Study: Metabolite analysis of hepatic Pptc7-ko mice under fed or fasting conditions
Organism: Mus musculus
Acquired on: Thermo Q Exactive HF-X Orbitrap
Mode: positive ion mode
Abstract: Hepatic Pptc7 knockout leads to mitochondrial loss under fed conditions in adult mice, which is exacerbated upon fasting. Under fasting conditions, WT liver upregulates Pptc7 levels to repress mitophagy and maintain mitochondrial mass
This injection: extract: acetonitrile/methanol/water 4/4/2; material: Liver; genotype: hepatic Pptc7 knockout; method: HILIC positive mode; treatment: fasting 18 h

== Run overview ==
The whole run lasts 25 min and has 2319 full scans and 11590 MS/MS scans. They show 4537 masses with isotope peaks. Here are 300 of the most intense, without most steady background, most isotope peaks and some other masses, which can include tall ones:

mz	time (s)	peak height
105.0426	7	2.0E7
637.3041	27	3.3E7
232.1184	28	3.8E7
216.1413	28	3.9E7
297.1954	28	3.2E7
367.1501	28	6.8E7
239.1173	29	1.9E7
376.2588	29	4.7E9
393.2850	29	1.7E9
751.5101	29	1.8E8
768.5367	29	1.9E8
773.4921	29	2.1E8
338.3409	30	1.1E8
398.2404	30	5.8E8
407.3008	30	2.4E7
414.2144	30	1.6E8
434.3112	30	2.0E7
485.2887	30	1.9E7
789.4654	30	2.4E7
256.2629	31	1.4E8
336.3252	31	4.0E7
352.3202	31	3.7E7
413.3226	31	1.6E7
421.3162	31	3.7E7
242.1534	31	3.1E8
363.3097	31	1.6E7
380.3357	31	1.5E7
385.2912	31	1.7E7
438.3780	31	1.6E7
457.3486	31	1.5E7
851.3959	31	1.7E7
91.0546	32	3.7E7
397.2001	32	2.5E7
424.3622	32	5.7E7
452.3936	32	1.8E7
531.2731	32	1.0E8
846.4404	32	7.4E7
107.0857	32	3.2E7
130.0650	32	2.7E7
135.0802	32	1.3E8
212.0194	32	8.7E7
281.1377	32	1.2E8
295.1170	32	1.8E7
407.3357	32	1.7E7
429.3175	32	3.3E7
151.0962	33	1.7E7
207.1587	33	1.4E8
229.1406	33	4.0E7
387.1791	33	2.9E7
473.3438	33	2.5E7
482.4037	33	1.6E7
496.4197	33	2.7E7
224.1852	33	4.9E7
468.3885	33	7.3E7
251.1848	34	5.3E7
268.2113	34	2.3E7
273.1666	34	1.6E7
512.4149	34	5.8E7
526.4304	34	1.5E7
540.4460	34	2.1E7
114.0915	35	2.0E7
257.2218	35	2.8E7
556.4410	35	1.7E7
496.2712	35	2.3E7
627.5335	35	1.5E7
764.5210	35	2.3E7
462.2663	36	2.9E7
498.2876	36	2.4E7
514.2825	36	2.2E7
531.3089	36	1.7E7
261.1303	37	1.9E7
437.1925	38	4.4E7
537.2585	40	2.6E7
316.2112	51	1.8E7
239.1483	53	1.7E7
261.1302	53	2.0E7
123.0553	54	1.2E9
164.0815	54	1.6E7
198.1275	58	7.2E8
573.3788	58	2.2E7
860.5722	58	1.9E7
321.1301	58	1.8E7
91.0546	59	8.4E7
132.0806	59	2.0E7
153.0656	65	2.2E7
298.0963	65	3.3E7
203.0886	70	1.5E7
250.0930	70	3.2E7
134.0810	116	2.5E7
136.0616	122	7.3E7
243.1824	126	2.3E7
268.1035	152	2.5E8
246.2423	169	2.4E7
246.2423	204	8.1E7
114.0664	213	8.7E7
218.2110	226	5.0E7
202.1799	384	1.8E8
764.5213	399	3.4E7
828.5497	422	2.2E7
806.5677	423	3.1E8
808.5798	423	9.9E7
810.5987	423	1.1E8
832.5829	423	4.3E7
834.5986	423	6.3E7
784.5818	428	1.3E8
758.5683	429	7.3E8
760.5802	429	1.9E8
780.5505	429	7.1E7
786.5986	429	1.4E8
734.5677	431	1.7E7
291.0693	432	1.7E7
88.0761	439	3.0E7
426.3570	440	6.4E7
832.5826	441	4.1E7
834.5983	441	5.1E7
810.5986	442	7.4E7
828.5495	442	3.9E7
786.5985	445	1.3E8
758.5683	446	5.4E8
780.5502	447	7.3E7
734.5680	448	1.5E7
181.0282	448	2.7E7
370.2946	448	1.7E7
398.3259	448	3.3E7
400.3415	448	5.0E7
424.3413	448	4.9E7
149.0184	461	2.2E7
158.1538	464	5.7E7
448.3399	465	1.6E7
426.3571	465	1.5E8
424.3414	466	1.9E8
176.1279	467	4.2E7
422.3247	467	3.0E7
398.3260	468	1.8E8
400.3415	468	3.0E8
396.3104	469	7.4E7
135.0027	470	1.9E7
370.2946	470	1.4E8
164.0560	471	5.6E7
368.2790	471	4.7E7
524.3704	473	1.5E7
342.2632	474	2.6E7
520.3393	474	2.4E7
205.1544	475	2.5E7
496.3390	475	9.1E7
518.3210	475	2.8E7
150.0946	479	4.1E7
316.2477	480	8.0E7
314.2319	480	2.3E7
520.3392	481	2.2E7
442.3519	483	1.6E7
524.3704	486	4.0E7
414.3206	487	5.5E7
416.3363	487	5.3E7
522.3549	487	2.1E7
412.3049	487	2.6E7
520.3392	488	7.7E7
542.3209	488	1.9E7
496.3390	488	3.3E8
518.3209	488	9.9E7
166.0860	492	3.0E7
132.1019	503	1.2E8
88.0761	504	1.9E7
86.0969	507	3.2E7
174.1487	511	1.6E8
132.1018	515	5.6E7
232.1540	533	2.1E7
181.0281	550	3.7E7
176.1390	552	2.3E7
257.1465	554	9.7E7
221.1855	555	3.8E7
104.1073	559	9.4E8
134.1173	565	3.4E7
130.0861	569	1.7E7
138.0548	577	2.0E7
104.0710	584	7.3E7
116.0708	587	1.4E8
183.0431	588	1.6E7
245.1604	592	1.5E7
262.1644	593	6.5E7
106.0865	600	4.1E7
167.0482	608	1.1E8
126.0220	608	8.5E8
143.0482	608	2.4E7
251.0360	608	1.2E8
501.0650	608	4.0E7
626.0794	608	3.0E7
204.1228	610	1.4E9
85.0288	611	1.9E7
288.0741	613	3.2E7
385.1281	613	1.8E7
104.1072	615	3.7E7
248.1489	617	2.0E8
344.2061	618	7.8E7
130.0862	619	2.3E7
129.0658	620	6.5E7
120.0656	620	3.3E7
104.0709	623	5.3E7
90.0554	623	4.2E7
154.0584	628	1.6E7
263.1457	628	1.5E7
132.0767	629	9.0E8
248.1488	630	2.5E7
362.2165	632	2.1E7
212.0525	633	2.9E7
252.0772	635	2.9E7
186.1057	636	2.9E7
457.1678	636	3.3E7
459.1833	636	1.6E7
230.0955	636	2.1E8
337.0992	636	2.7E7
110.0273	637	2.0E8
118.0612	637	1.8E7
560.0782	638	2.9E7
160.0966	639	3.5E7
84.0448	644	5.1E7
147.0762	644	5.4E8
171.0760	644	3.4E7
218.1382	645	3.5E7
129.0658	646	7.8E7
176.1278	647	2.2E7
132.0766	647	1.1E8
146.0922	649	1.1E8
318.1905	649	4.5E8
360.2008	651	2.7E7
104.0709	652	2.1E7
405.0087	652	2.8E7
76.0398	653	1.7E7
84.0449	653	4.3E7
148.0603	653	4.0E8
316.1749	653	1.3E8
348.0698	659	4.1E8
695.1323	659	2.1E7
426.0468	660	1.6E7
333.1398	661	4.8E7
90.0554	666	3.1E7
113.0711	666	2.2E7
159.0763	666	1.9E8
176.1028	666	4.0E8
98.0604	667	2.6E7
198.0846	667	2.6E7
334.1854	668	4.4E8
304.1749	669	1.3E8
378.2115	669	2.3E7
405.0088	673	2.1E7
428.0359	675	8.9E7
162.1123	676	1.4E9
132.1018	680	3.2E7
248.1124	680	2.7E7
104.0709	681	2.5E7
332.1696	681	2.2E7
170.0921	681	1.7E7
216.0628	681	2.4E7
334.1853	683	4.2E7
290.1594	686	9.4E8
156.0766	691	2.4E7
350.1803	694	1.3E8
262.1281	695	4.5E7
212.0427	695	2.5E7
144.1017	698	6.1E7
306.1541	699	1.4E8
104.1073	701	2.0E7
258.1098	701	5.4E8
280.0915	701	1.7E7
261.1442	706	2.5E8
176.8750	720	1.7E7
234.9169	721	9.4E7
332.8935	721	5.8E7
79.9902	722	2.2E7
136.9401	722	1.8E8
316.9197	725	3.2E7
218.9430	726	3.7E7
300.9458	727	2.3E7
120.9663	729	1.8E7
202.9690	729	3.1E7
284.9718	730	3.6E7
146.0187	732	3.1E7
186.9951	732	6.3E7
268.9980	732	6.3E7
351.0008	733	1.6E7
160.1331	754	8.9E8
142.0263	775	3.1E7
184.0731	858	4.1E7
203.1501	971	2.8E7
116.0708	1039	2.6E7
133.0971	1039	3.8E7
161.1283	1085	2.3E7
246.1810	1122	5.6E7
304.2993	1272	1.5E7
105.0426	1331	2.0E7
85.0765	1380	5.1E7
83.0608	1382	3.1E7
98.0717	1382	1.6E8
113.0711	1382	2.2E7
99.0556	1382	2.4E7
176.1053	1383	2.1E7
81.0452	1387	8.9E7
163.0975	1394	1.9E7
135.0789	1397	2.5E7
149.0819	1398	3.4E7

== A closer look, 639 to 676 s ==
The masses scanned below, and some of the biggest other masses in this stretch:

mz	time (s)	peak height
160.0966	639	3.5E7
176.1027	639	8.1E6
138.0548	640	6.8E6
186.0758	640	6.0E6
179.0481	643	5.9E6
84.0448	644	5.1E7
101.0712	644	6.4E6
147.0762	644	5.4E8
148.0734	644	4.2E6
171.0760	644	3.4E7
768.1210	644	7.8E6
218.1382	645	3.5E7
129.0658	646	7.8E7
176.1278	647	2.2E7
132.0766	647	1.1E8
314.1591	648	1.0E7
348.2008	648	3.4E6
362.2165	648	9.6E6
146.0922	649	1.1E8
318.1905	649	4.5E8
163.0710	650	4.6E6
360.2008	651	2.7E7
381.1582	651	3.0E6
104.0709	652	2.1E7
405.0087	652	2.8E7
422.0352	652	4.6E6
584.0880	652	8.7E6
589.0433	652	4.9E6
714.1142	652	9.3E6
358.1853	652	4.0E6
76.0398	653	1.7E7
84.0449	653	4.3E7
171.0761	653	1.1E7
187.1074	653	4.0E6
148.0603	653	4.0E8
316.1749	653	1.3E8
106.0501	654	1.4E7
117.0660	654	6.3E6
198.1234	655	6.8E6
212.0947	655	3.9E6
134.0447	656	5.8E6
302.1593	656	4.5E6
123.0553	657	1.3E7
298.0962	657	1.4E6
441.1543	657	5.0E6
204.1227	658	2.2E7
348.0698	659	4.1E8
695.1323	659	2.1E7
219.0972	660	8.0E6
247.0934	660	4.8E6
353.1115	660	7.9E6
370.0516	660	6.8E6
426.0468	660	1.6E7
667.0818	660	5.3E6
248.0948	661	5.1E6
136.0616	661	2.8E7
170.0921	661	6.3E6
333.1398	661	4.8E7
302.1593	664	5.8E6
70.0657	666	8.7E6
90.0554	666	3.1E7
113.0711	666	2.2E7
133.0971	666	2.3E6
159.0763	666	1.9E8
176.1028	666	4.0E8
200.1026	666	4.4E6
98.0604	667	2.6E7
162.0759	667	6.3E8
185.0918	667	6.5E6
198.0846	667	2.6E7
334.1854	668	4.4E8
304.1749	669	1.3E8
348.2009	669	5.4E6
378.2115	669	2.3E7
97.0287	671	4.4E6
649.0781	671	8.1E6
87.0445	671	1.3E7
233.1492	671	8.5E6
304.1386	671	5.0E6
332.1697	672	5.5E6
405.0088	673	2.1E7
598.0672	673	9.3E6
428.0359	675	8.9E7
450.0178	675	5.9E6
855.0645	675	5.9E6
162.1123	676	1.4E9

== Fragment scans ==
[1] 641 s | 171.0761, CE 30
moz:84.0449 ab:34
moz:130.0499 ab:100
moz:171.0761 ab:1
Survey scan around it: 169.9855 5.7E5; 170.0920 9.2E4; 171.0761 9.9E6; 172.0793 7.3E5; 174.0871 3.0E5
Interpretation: Ion formula C7H11N2O3+; adduct and structure open.
Fragment ions: 84.0449 C4H6NO+ (C3H5NO2 lost) | 130.0499 C5H8NO3+ (C2H3N lost) | 171.0761 precursor

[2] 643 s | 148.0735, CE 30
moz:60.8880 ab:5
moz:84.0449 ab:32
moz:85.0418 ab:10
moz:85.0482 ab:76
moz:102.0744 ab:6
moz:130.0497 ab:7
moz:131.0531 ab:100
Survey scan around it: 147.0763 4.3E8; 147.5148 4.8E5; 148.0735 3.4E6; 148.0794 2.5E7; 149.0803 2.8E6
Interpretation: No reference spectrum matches. No formula scored well. Low-mass fragments fit 84.0449 C4H6NO+. The spectrum may be mixed.

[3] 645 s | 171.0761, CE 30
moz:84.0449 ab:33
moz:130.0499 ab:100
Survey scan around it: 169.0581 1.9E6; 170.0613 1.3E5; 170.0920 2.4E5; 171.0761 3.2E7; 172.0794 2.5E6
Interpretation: Ion formula C7H11N2O3+; adduct and structure open.
Fragment ions: 84.0449 C4H6NO+ (C3H5NO2 lost) | 130.0499 C5H8NO3+ (C2H3N lost)

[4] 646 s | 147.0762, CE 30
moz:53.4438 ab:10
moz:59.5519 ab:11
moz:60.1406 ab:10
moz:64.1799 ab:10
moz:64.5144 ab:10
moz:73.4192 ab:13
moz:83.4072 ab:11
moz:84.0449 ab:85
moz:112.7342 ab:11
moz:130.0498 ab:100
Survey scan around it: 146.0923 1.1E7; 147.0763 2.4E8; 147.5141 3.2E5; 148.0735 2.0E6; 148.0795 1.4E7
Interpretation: Ion C5H11N2O3+, likely [M+H]+ of C5H10N2O3; structure open.
Fragment ions: 84.0449 C4H6NO+ (CH5NO2 lost) | 130.0498 C5H8NO3+ (NH3 lost)
Ranked candidates for C5H10N2O3 [M+H]+: Glutamine, NC(=O)CCC(N)C(=O)O: 34% | formyl 4,4-diaminobutanoate, NC(N)CCC(=O)OC=O: 3% | something else: 63%

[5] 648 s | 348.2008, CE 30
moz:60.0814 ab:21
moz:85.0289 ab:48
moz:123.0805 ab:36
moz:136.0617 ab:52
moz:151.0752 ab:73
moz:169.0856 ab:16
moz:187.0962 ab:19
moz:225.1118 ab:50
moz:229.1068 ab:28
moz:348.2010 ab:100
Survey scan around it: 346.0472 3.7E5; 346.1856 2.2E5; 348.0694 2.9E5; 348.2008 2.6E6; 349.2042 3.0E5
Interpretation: Ion C16H30NO7+, likely [M+H]+ of C16H29NO7; structure open.
Fragment ions: 60.0814 C3H10N+ | 85.0289 C4H5O2+ | 123.0805 C8H11O+ | 151.0752 C9H11O2+ | 169.0856 C9H13O3+ | 187.0962 C9H15O4+ | 229.1068 C11H17O5+ | 348.2010 precursor

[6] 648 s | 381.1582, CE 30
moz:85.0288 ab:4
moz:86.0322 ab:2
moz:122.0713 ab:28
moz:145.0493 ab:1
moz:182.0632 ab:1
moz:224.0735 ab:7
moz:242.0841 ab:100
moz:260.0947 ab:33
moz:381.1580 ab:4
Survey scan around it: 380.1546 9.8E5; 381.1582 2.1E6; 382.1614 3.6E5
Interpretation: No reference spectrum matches. Formula candidates: C17H25N4O4S+ 0.41. Low-mass fragments fit 122.0713 C6H8N3+.

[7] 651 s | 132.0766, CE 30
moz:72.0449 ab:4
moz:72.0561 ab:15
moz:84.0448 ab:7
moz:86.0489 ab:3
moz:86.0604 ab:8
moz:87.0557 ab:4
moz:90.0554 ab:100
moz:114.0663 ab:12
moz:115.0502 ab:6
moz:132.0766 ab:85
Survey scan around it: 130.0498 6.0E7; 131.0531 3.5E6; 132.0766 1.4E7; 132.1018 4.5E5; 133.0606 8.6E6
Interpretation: Formula C4H9N3O2, ion [M+H]+. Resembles Creatine (CN(CC(=O)O)C(=N)N) but not peak for peak; possibly an isomer.
Fragment ions: 87.0557 C3H7N2O+ (CH3NO lost) | 90.0554 C3H8NO2+ (CH2N2 lost) | 114.0663 C4H8N3O+ (H2O lost) | 115.0502 C4H7N2O2+ (NH3 lost) | 132.0766 precursor

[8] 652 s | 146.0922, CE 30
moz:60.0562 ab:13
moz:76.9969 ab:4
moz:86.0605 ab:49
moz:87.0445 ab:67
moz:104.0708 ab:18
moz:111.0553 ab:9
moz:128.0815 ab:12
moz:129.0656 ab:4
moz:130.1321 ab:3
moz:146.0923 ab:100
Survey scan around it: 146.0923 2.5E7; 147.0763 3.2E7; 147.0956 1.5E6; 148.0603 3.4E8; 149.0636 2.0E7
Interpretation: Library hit: 4-guanidinobutanoic acid; C5H11N3O2; [M+H]+; N=C(N)NCCCC(=O)O. Belongs to Organic acids and derivatives > Carboxylic acids and derivatives.
Fragment ions: 86.0605 C4H8NO+ (CH4N2O lost) | 87.0445 C4H7O2+ (CH5N3 lost) | 104.0708 C4H10NO2+ (CH2N2 lost) | 111.0553 C5H7N2O+ (H2O + NH3 lost) | 128.0815 C5H10N3O+ (H2O lost) | 129.0656 C5H9N2O2+ (NH3 lost) | 146.0923 precursor

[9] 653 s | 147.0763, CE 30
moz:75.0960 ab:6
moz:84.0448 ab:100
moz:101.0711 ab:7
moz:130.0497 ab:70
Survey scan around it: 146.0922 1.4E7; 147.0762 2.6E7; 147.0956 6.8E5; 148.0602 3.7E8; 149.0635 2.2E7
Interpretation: Best structure, with high confidence: Glutamine, NC(=O)CCC(N)C(=O)O (C5H10N2O3, [M+H]+). Class: Carboxylic acids and derivatives.
Fragment ions: 84.0448 C4H6NO+ (CH5NO2 lost) | 101.0711 C4H9N2O+ (CH2O2 lost) | 130.0497 C5H8NO3+ (NH3 lost)
Ranked candidates for C5H10N2O3 [M+H]+: Glutamine, NC(=O)CCC(N)C(=O)O: 91% | something else: 9%

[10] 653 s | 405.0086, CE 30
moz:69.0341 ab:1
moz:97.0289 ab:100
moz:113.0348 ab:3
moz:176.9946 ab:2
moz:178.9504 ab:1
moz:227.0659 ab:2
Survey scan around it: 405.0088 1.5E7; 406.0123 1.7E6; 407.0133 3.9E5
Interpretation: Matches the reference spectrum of Uridine 5'-diphosphate. Formula C9H14N2O12P2, ion [M+H]+, structure O=c1ccn(C2OC(COP(=O)(O)OP(=O)(O)O)C(O)C2O)c(=O)[nH]1. Belongs to Pyrimidine nucleotides.
Fragment ions: 69.0341 C4H5O+ | 97.0289 C5H5O2+ | 113.0348 C4H5N2O2+ | 176.9946 C5H6O5P+

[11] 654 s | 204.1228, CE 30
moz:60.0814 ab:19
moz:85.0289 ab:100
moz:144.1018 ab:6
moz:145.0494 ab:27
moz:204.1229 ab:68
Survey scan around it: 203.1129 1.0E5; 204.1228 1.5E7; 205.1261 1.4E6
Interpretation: Ion formula C9H18NO4+; adduct and structure open. Class: Carboxylic acids and derivatives.
Fragment ions: 60.0814 C3H10N+ | 85.0289 C4H5O2+ | 144.1018 C7H14NO2+ (C2H4O2 lost) | 145.0494 C6H9O4+ (C3H9N lost) | 204.1229 precursor

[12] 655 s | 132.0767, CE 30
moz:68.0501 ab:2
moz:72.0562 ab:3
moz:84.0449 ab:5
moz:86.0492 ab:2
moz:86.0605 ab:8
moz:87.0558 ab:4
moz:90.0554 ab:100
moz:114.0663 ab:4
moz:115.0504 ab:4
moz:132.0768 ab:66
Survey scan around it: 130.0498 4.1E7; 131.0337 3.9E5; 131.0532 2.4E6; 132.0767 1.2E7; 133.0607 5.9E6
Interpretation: Putatively Creatine (C4H9N3O2, [M+H]+): CN(CC(=O)O)C(=N)N. (Organic acids and derivatives > Carboxylic acids and derivatives).
Fragment ions: 87.0558 C3H7N2O+ (CH3NO lost) | 90.0554 C3H8NO2+ (CH2N2 lost) | 114.0663 C4H8N3O+ (H2O lost) | 115.0504 C4H7N2O2+ (NH3 lost) | 132.0768 precursor

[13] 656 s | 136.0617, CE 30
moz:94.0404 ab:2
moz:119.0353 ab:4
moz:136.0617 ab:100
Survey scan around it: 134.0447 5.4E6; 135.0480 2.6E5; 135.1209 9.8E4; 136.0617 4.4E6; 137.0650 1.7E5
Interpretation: Ion formula C5H6N5+; adduct and structure open. May be an in-source fragment.
Fragment ions: 94.0404 C4H4N3+ (CH2N2 lost) | 119.0353 C5H3N4+ (NH3 lost) | 136.0617 precursor

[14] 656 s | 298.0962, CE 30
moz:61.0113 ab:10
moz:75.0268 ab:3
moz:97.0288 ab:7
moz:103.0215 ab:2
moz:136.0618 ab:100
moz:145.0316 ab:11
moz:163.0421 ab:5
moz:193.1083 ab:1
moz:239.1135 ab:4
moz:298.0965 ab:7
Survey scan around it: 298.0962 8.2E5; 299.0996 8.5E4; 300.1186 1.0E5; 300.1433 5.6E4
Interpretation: Level 2: 5'-methylthioadenosine | C11H15N5O3S | [M+H]+ | CSCC1OC(n2cnc3c(N)ncnc32)C(O)C1O.
Fragment ions: 61.0113 C2H5S+ | 75.0268 C3H7S+ | 97.0288 C5H5O2+ | 103.0215 C4H7OS+ | 136.0618 C5H6N5+ protonated adenine | 145.0316 C6H9O2S+ | 163.0421 C6H11O3S+ | 298.0965 precursor

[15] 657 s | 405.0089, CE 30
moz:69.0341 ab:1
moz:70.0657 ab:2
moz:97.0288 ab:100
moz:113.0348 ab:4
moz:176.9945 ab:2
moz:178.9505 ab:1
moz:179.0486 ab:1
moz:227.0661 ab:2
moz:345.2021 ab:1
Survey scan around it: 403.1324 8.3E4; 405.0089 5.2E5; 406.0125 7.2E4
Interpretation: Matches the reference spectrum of Uridine 5'-diphosphate. Formula C9H14N2O12P2, ion [M+H]+, structure O=c1ccn(C2OC(COP(=O)(O)OP(=O)(O)O)C(O)C2O)c(=O)[nH]1. (Nucleosides, nucleotides, and analogues > Pyrimidine nucleotides).
Fragment ions: 69.0341 C4H5O+ | 97.0288 C5H5O2+ | 113.0348 C4H5N2O2+ | 176.9945 C5H6O5P+

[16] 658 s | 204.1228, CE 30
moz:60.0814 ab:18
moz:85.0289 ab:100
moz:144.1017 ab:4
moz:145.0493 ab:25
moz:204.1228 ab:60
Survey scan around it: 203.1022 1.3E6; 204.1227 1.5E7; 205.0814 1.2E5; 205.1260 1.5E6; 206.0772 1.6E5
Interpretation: Ion formula C9H18NO4+; adduct and structure open. Class: Carboxylic acids and derivatives.
Fragment ions: 60.0814 C3H10N+ | 85.0289 C4H5O2+ | 144.1017 C7H14NO2+ (C2H4O2 lost) | 145.0493 C6H9O4+ (C3H9N lost) | 204.1228 precursor

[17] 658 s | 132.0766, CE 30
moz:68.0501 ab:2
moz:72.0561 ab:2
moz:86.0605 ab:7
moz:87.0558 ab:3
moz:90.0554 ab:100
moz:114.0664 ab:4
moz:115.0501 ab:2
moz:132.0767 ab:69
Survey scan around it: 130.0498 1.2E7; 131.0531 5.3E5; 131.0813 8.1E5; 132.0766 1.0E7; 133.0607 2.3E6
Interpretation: Creatine, C4H9N3O2, [M+H]+, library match (level 2). SMILES CN(CC(=O)O)C(=N)N.
Fragment ions: 87.0558 C3H7N2O+ (CH3NO lost) | 90.0554 C3H8NO2+ (CH2N2 lost) | 114.0664 C4H8N3O+ (H2O lost) | 115.0501 C4H7N2O2+ (NH3 lost) | 132.0767 precursor

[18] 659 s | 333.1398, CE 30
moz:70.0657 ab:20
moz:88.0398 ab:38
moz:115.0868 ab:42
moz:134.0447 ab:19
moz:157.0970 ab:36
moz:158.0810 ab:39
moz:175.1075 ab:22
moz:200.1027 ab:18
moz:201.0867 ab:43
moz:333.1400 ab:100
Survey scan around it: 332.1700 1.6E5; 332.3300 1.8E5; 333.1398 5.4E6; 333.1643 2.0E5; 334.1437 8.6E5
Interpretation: Ion C12H21N4O7+, likely [M+H]+ of C12H20N4O7; structure open. Class: Carboxylic acids and derivatives.
Fragment ions: 70.0657 C4H8N+ | 88.0398 C3H6NO2+ | 115.0868 C5H11N2O+ | 134.0447 C4H8NO4+ | 157.0970 C7H13N2O2+ | 158.0810 C7H12NO3+ | 175.1075 C7H15N2O3+ | 200.1027 C8H14N3O3+ | 201.0867 C8H13N2O4+ | 333.1400 precursor
Ranked candidates for C12H20N4O7 [M+H]+: CC(=O)NC(CCCNC(=N)NC(CC(=O)O)C(=O)O)C(=O)O (in silico): 22% | something else: 78%

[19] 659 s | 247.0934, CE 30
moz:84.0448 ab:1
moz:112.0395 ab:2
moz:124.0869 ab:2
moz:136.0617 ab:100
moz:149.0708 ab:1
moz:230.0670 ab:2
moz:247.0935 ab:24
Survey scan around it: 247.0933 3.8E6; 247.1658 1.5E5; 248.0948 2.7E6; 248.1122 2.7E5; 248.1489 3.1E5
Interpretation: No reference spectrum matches. No formula scored well. Low-mass fragments fit 136.0617 C5H6N5+.

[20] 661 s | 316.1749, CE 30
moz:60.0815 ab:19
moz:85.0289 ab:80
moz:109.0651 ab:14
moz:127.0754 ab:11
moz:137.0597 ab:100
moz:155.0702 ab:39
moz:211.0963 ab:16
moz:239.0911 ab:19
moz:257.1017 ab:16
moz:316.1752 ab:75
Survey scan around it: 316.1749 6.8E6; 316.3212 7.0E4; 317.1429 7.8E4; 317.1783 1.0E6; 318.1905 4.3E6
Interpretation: Fragments are those of a acylcarnitine. Mass fits CAR 8:2;O2, C15H25NO6, as [M+H]+.
Fragment ions: 60.0815 C3H10N+ | 85.0289 C4H5O2+ | 109.0651 C7H9O+ | 127.0754 C7H11O2+ | 137.0597 C8H9O2+ | 155.0702 C8H11O3+ | 211.0963 C11H15O4+ | 239.0911 C12H15O5+ | 257.1017 C12H17O6+ (C3H9N lost) | 316.1752 precursor

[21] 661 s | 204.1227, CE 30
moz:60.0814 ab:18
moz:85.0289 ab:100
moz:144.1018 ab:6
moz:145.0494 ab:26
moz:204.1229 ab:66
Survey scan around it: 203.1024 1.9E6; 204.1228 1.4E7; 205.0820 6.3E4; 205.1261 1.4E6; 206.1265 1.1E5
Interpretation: Ion formula C9H18NO4+; adduct and structure open.
Fragment ions: 60.0814 C3H10N+ | 85.0289 C4H5O2+ | 144.1018 C7H14NO2+ (C2H4O2 lost) | 145.0494 C6H9O4+ (C3H9N lost) | 204.1229 precursor

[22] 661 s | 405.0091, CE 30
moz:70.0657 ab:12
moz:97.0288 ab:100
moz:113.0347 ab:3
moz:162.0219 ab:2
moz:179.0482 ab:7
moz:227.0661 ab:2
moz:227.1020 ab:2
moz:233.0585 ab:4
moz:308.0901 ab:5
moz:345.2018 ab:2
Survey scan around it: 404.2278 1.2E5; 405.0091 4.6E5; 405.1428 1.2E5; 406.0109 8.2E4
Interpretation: Neutral formula C9H14N2O12P2 ([M+H]+); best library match Uridine 5'-diphosphate, SMILES O=c1ccn(C2OC(COP(=O)(O)OP(=O)(O)O)C(O)C2O)c(=O)[nH]1.
Fragment ions: 97.0288 C5H5O2+ | 113.0347 C4H5N2O2+

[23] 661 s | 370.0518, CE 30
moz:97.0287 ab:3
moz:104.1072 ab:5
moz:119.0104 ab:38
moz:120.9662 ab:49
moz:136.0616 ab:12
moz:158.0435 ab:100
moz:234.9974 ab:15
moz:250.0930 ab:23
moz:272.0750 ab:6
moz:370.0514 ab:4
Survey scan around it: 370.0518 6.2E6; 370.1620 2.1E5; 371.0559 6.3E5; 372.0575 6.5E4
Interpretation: Neutral formula C10H14N5O7P ([M+Na]+); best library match adenosine 5'-monophosphate, SMILES Nc1ncnc2c1ncn2C1OC(COP(=O)(O)O)C(O)C1O.
Fragment ions: 97.0287 C5H5O2+ | 119.0104 C5H4NaO2+ | 136.0616 C5H6N5+ protonated adenine | 158.0435 C5H5N5Na+ | 234.9974 C5H9NaO7P+ | 370.0514 precursor

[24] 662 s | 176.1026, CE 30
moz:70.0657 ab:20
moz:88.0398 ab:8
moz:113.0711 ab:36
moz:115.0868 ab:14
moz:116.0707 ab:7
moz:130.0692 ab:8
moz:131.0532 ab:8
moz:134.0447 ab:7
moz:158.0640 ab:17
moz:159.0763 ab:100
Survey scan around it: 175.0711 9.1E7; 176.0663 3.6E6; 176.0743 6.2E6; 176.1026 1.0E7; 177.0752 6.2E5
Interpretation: [M+H]+ of C6H13N3O3. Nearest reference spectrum Citrulline, NC(=O)NCCCC(N)C(=O)O; the fit is partial, so an isomer is as likely.
Fragment ions: 70.0657 C4H8N+ | 113.0711 C5H9N2O+ (CH5NO2 lost) | 115.0868 C5H11N2O+ (CH3NO2 lost) | 116.0707 C5H10NO2+ (CH4N2O lost) | 159.0763 C6H11N2O3+ (NH3 lost)

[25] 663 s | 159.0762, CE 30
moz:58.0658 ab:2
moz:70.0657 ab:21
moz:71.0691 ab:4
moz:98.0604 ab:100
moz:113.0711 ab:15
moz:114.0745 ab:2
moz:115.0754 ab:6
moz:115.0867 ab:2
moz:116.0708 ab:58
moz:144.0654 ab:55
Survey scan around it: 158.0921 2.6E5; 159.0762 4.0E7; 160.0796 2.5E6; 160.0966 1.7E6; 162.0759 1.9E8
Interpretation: Comes out with scan 24, and the two masses fit one molecule, C6H13N3O3, as [M+H]+ there and [M+H-NH3]+ here. The ion is then C6H11N2O3+.
Fragment ions: 70.0657 C4H8N+ (C2H3NO3 lost) | 98.0604 C5H8NO+ (CH3NO2 lost) | 113.0711 C5H9N2O+ (CH2O2 lost) | 116.0708 C5H10NO2+ (HNCO lost)

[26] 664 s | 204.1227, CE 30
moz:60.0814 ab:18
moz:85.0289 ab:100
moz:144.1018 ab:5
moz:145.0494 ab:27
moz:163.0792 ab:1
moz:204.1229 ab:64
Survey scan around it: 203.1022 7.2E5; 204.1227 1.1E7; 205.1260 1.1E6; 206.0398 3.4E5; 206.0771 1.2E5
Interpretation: Ion formula C9H18NO4+; adduct and structure open.
Fragment ions: 60.0814 C3H10N+ | 85.0289 C4H5O2+ | 144.1018 C7H14NO2+ (C2H4O2 lost) | 145.0494 C6H9O4+ (C3H9N lost) | 204.1229 precursor

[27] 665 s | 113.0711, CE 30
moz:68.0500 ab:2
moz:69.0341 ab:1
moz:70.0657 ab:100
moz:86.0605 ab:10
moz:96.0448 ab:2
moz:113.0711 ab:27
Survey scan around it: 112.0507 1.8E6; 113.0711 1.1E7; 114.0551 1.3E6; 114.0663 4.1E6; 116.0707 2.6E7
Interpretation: Ion formula C5H9N2O+; adduct and structure open. May be an in-source fragment.
Fragment ions: 70.0657 C4H8N+ (HNCO lost) | 86.0605 C4H8NO+ (HCN lost) | 113.0711 precursor

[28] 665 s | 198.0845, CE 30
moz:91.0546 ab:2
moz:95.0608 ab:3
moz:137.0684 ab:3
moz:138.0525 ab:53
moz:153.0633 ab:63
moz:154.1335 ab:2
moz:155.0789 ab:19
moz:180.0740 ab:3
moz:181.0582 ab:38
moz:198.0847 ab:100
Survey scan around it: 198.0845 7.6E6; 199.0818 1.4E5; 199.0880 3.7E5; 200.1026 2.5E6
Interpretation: Comes out with scan 24, and together they fit one molecule, C6H13N3O3, as [M+H]+ there and [M+Na]+ here. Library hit: Citrulline; C6H13N3O3; [M+Na]+; N(CCCC(N)C(=O)O)C(N)=O.
Fragment ions: 137.0684 C5H10N2NaO+ (CH3NO2 lost) | 138.0525 C5H9NNaO2+ (CH4N2O lost) | 153.0633 C5H10N2NaO2+ (CH3NO lost) | 155.0789 C5H12N2NaO2+ (HNCO lost) | 180.0740 C6H11N3NaO2+ (H2O lost) | 181.0582 C6H10N2NaO3+ (NH3 lost) | 198.0847 precursor

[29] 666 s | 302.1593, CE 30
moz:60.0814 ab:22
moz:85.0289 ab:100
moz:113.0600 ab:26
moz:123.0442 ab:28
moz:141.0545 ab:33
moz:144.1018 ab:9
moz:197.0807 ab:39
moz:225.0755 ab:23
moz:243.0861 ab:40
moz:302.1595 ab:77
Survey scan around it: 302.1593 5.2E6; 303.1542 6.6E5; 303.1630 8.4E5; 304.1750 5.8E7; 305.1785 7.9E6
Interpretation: Level 3: CAR 7:2;O2 | C14H23NO6 | [M+H]+.
Fragment ions: 60.0814 C3H10N+ | 85.0289 C4H5O2+ | 113.0600 C6H9O2+ | 123.0442 C7H7O2+ | 141.0545 C7H9O3+ | 144.1018 C7H14NO2+ | 197.0807 C10H13O4+ | 225.0755 C11H13O5+ | 243.0861 C11H15O6+ (C3H9N lost) | 302.1595 precursor

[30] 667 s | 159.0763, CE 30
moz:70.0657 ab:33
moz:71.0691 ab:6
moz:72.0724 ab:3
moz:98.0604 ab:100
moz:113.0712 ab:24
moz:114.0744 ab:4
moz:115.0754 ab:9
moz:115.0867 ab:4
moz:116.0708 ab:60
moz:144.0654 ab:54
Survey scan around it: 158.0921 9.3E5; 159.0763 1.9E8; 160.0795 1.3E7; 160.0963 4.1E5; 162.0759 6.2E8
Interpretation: Elutes with scan 24, and together they fit one molecule, C6H13N3O3, as [M+H]+ there and [M+H-NH3]+ here. So this ion is probably C6H11N2O3+.
Fragment ions: 70.0657 C4H8N+ (C2H3NO3 lost) | 98.0604 C5H8NO+ (CH3NO2 lost) | 113.0712 C5H9N2O+ (CH2O2 lost) | 116.0708 C5H10NO2+ (HNCO lost)

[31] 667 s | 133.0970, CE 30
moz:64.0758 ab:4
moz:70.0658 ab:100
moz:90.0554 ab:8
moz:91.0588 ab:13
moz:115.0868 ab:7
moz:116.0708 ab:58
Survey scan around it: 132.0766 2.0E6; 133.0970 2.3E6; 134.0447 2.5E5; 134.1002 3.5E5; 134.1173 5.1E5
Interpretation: [M+H]+ of C5H12N2O2, probably Ornithine, NCCCC(N)C(=O)O. Class: Carboxylic acids and derivatives.
Fragment ions: 70.0658 C4H8N+ (CH5NO2 lost) | 90.0554 C3H8NO2+ (C2H5N lost) | 115.0868 C5H11N2O+ (H2O lost) | 116.0708 C5H10NO2+ (NH3 lost)
Ranked candidates for C5H12N2O2 [M+H]+: Ornithine, NCCCC(N)C(=O)O: 82% | something else: 18%

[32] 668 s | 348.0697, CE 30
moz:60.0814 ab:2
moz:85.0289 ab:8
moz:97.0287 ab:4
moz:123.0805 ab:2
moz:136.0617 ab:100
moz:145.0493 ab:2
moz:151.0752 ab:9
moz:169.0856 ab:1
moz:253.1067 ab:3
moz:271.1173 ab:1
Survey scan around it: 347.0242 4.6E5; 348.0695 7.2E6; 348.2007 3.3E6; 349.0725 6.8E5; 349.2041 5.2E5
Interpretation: Appears at about the same time as scan 23, and together they fit one molecule, C10H14N5O7P, as [M+Na]+ there and [M+H]+ here. That would make the ion C10H15N5O7P+.
Fragment ions: 85.0289 C4H5O2+ | 97.0287 C5H5O2+ | 136.0617 C5H6N5+

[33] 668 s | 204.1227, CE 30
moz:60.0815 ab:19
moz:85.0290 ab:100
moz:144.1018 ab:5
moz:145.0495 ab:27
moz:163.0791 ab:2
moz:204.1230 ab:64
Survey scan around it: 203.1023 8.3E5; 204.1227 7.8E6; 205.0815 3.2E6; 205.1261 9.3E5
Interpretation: Ion formula C9H18NO4+; adduct and structure open.
Fragment ions: 60.0815 C3H10N+ | 85.0290 C4H5O2+ | 144.1018 C7H14NO2+ (C2H4O2 lost) | 145.0495 C6H9O4+ (C3H9N lost) | 204.1230 precursor

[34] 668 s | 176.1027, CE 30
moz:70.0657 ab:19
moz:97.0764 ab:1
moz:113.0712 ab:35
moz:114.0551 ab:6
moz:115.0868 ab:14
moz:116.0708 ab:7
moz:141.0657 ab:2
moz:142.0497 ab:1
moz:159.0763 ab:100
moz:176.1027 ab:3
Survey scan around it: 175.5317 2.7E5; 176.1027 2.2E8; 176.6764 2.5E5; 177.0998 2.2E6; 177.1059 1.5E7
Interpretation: Appears at about the same time as scan 28, and together they fit one molecule, C6H13N3O3, as [M+Na]+ there and [M+H]+ here. C6H13N3O3, seen as [M+H]+. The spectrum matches Citrulline, NC(=O)NCCCC(N)C(=O)O (MSI level 2).
Fragment ions: 70.0657 C4H8N+ | 97.0764 C5H9N2+ (CH5NO3 lost) | 113.0712 C5H9N2O+ (CH5NO2 lost) | 114.0551 C5H8NO2+ (CH6N2O lost) | 115.0868 C5H11N2O+ (CH3NO2 lost) | 116.0708 C5H10NO2+ (CH4N2O lost) | 141.0657 C6H9N2O2+ (H2O + NH3 lost) | 159.0763 C6H11N2O3+ (NH3 lost) | 176.1027 precursor

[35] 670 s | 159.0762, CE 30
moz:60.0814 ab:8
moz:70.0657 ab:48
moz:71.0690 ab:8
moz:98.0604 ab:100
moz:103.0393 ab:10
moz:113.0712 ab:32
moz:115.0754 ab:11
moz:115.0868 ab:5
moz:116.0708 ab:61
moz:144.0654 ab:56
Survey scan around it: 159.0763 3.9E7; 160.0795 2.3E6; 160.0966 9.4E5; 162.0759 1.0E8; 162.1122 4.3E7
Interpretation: Appears at about the same time as scan 24, and the two masses fit one molecule, C6H13N3O3, as [M+H]+ there and [M+H-NH3]+ here. That would make the ion C6H11N2O3+.
Fragment ions: 60.0814 C3H10N+ (C3HNO3 lost) | 70.0657 C4H8N+ (C2H3NO3 lost) | 98.0604 C5H8NO+ (CH3NO2 lost) | 103.0393 C4H7O3+ (C2H4N2 lost) | 113.0712 C5H9N2O+ (CH2O2 lost) | 115.0868 C5H11N2O+ (CO2 lost) | 116.0708 C5H10NO2+ (HNCO lost)

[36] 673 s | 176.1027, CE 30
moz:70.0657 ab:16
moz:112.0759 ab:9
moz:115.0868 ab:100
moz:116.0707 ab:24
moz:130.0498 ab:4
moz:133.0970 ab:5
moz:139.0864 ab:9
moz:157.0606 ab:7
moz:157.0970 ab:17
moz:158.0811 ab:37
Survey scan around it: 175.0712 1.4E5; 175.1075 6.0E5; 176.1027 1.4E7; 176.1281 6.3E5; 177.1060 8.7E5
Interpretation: Comes out with scan 28, and together they fit one molecule, C6H13N3O3, as [M+Na]+ there and [M+H]+ here. That would make the ion C6H14N3O3+.
Fragment ions: 70.0657 C4H8N+ | 115.0868 C5H11N2O+ (CH3NO2 lost) | 116.0707 C5H10NO2+ (CH4N2O lost) | 133.0970 C5H13N2O2+ (HNCO lost)
Ranked candidates for C6H13N3O3 [M+H]+: 5-amino-2-(carbamoylamino)pentanoic acid, NCCCC(NC(N)=O)C(=O)O: 21% | Citrulline, NC(=O)NCCCC(N)C(=O)O: 11% | something else: 68%

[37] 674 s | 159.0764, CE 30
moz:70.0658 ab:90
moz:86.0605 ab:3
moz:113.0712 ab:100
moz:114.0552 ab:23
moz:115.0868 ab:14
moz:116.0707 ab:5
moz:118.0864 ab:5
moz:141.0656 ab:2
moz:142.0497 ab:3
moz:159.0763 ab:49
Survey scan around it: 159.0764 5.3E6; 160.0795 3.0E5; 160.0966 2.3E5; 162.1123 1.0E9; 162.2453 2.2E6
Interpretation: This mass peaks at the same time as that of scan 24, and together they fit one molecule, C6H13N3O3, as [M+H]+ there and [M+H-NH3]+ here. That would make the ion C6H11N2O3+.
Fragment ions: 70.0658 C4H8N+ (C2H3NO3 lost) | 113.0712 C5H9N2O+ (CH2O2 lost) | 114.0552 C5H8NO2+ (CH3NO lost) | 115.0868 C5H11N2O+ (CO2 lost) | 116.0707 C5H10NO2+ (HNCO lost) | 159.0763 precursor
Ranked candidates for C6H10N2O3 [M+H]+: NC(CCCN=C=O)C(=O)O (in silico): 9% | 2-oxo-1,3-diazepane-4-carboxylic acid, O=C1NCCCC(C(=O)O)N1: 7% | something else: 84%

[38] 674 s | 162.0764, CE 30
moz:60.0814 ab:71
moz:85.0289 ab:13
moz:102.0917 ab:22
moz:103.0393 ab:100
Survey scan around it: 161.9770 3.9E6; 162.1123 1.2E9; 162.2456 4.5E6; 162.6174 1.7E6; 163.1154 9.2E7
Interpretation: Ion formula C6H12NO4+; adduct and structure open.
Fragment ions: 60.0814 C3H10N+ | 85.0289 C4H5O2+ (C2H7NO2 lost) | 103.0393 C4H7O3+ (C2H5NO lost)
Ranked candidates for C6H11NO4 [M+H]+: 3-aminoadipic acid, NC(CCC(=O)O)CC(=O)O: 5% | Aminoadipate, NC(CCCC(=O)O)C(=O)O: 4% | 6-amino-4-hydroxy-6-oxohexanoic acid, NC(=O)CC(O)CCC(=O)O: 4% | something else: 87%

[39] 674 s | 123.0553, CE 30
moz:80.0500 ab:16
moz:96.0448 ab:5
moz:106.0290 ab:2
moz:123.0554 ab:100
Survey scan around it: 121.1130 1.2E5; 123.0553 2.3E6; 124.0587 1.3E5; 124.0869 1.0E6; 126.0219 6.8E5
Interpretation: [M+H]+ of C6H6N2O, probably Nicotinamide, NC(=O)c1cccnc1. Class: Pyridines and derivatives.
Fragment ions: 80.0500 C5H6N+ (HNCO lost) | 96.0448 C5H6NO+ (HCN lost) | 106.0290 C6H4NO+ (NH3 lost) | 123.0554 precursor
Ranked candidates for C6H6N2O [M+H]+: Nicotinamide, NC(=O)c1cccnc1: 73% | something else: 27%

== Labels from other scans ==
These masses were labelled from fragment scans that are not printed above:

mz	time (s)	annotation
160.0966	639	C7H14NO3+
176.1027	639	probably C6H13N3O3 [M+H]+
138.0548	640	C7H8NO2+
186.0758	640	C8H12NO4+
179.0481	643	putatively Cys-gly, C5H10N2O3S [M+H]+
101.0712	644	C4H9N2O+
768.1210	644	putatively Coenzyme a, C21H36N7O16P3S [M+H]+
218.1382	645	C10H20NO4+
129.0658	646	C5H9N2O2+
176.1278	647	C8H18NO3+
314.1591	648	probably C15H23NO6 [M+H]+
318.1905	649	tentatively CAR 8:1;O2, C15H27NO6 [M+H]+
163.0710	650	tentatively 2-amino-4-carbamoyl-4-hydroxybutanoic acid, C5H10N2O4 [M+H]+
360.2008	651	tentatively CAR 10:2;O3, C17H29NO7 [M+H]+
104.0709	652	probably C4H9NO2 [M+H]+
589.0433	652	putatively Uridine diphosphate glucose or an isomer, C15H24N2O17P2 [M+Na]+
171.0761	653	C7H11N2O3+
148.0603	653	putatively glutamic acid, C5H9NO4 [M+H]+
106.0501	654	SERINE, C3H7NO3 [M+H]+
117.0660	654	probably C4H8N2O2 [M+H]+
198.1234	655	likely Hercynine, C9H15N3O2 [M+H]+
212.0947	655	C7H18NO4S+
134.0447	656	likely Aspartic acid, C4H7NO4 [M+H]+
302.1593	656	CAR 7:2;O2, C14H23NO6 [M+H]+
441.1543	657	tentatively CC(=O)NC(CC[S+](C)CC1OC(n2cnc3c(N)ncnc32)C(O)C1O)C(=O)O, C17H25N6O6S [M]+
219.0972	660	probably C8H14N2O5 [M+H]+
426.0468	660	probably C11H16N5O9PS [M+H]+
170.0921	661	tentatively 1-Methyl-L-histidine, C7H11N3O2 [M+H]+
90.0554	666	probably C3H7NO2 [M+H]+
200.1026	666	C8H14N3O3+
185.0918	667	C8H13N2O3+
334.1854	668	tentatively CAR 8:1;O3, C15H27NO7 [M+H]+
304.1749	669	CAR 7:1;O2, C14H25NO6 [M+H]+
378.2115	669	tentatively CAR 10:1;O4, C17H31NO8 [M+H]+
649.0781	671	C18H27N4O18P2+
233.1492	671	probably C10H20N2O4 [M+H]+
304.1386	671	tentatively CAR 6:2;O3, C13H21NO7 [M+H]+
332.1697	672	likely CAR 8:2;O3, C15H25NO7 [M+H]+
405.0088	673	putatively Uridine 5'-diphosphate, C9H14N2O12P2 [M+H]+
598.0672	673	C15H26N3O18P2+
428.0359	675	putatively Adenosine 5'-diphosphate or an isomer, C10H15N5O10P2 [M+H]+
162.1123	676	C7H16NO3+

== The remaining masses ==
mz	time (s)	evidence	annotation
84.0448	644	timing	probably an in-source fragment of the molecule that gives 147.0762 (Glutamine)
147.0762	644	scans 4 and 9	Glutamine, C5H10N2O3 [M+H]+
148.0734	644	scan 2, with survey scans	probably an isotope peak of 147.0762
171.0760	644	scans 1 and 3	C7H11N2O3+
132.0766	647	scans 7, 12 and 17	putatively Creatine, C4H9N3O2 [M+H]+
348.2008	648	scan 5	probably C16H29NO7 [M+H]+
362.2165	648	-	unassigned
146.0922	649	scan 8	putatively 4-guanidinobutanoic acid, C5H11N3O2 [M+H]+
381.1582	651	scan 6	unassigned
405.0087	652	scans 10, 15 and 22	putatively Uridine 5'-diphosphate, C9H14N2O12P2 [M+H]+
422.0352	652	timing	probably [M+NH4]+ of the molecule that gives 405.0087 (putatively Uridine 5'-diphosphate)
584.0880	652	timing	probably [M+NH4]+ of the molecule that gives 589.0433 (putatively Uridine diphosphate glucose or an isomer)
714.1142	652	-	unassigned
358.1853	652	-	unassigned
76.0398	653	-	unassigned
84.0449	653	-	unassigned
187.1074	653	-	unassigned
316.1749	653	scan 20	CAR 8:2;O2, C15H25NO6 [M+H]+
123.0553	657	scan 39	likely Nicotinamide, C6H6N2O [M+H]+
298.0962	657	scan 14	putatively 5'-methylthioadenosine, C11H15N5O3S [M+H]+
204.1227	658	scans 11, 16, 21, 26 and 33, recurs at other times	C9H18NO4+ (perhaps background, or a peak's tail)
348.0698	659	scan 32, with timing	probably [M+H]+ of the molecule that gives 370.0516 (putatively adenosine 5'-monophosphate)
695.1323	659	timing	probably [2M+H]+ of the molecule that gives 370.0516 (putatively adenosine 5'-monophosphate)
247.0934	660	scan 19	unassigned
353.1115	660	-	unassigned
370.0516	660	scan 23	putatively adenosine 5'-monophosphate, C10H14N5O7P [M+Na]+
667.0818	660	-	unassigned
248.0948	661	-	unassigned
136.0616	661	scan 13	C5H6N5+
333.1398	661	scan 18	probably C12H20N4O7 [M+H]+
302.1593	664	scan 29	CAR 7:2;O2, C14H23NO6 [M+H]+
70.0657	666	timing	probably an in-source fragment of the molecule that gives 113.0711 (C5H9N2O+)
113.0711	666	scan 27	C5H9N2O+
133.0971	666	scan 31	likely Ornithine, C5H12N2O2 [M+H]+
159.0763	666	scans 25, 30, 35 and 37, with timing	probably [M+H-NH3]+ of the molecule that gives 176.1028 (putatively Citrulline)
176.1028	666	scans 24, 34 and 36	putatively Citrulline, C6H13N3O3 [M+H]+
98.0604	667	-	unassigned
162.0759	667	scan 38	C6H12NO4+
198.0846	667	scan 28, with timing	probably [M+Na]+ of the molecule that gives 176.1028 (putatively Citrulline)
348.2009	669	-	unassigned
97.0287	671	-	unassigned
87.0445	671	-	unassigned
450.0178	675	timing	probably [M+Na]+ of the molecule that gives 428.0359 (putatively Adenosine 5'-diphosphate or an isomer)
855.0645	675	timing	probably [2M+H]+ of the molecule that gives 428.0359 (putatively Adenosine 5'-diphosphate or an isomer)

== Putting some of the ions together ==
- At 644 s, 2 masses probably come from one molecule, Glutamine (C5H10N2O3): 147.0762 [M+H]+ and 84.0448 fragment.
- At 652 s, 2 masses probably come from one molecule, putatively Uridine 5'-diphosphate (C9H14N2O12P2): 405.0087 [M+H]+ and 422.0352 [M+NH4]+.
- At 652 s, 2 masses probably come from one molecule, putatively Uridine diphosphate glucose or an isomer (C15H24N2O17P2): 589.0433 [M+Na]+ and 584.0880 [M+NH4]+.
- At 660 s, 3 masses probably come from one molecule, putatively adenosine 5'-monophosphate (C10H14N5O7P): 370.0516 [M+Na]+, 348.0698 [M+H]+ and 695.1323 [2M+H]+.
- At 666 s, 3 masses probably come from one molecule, putatively Citrulline (C6H13N3O3): 176.1028 [M+H]+, 198.0846 [M+Na]+ and 159.0763 [M+H-NH3]+.
- At 675 s, 3 masses probably come from one molecule, putatively Adenosine 5'-diphosphate or an isomer (C10H15N5O10P2): 428.0359 [M+H]+, 450.0178 [M+Na]+ and 855.0645 [2M+H]+.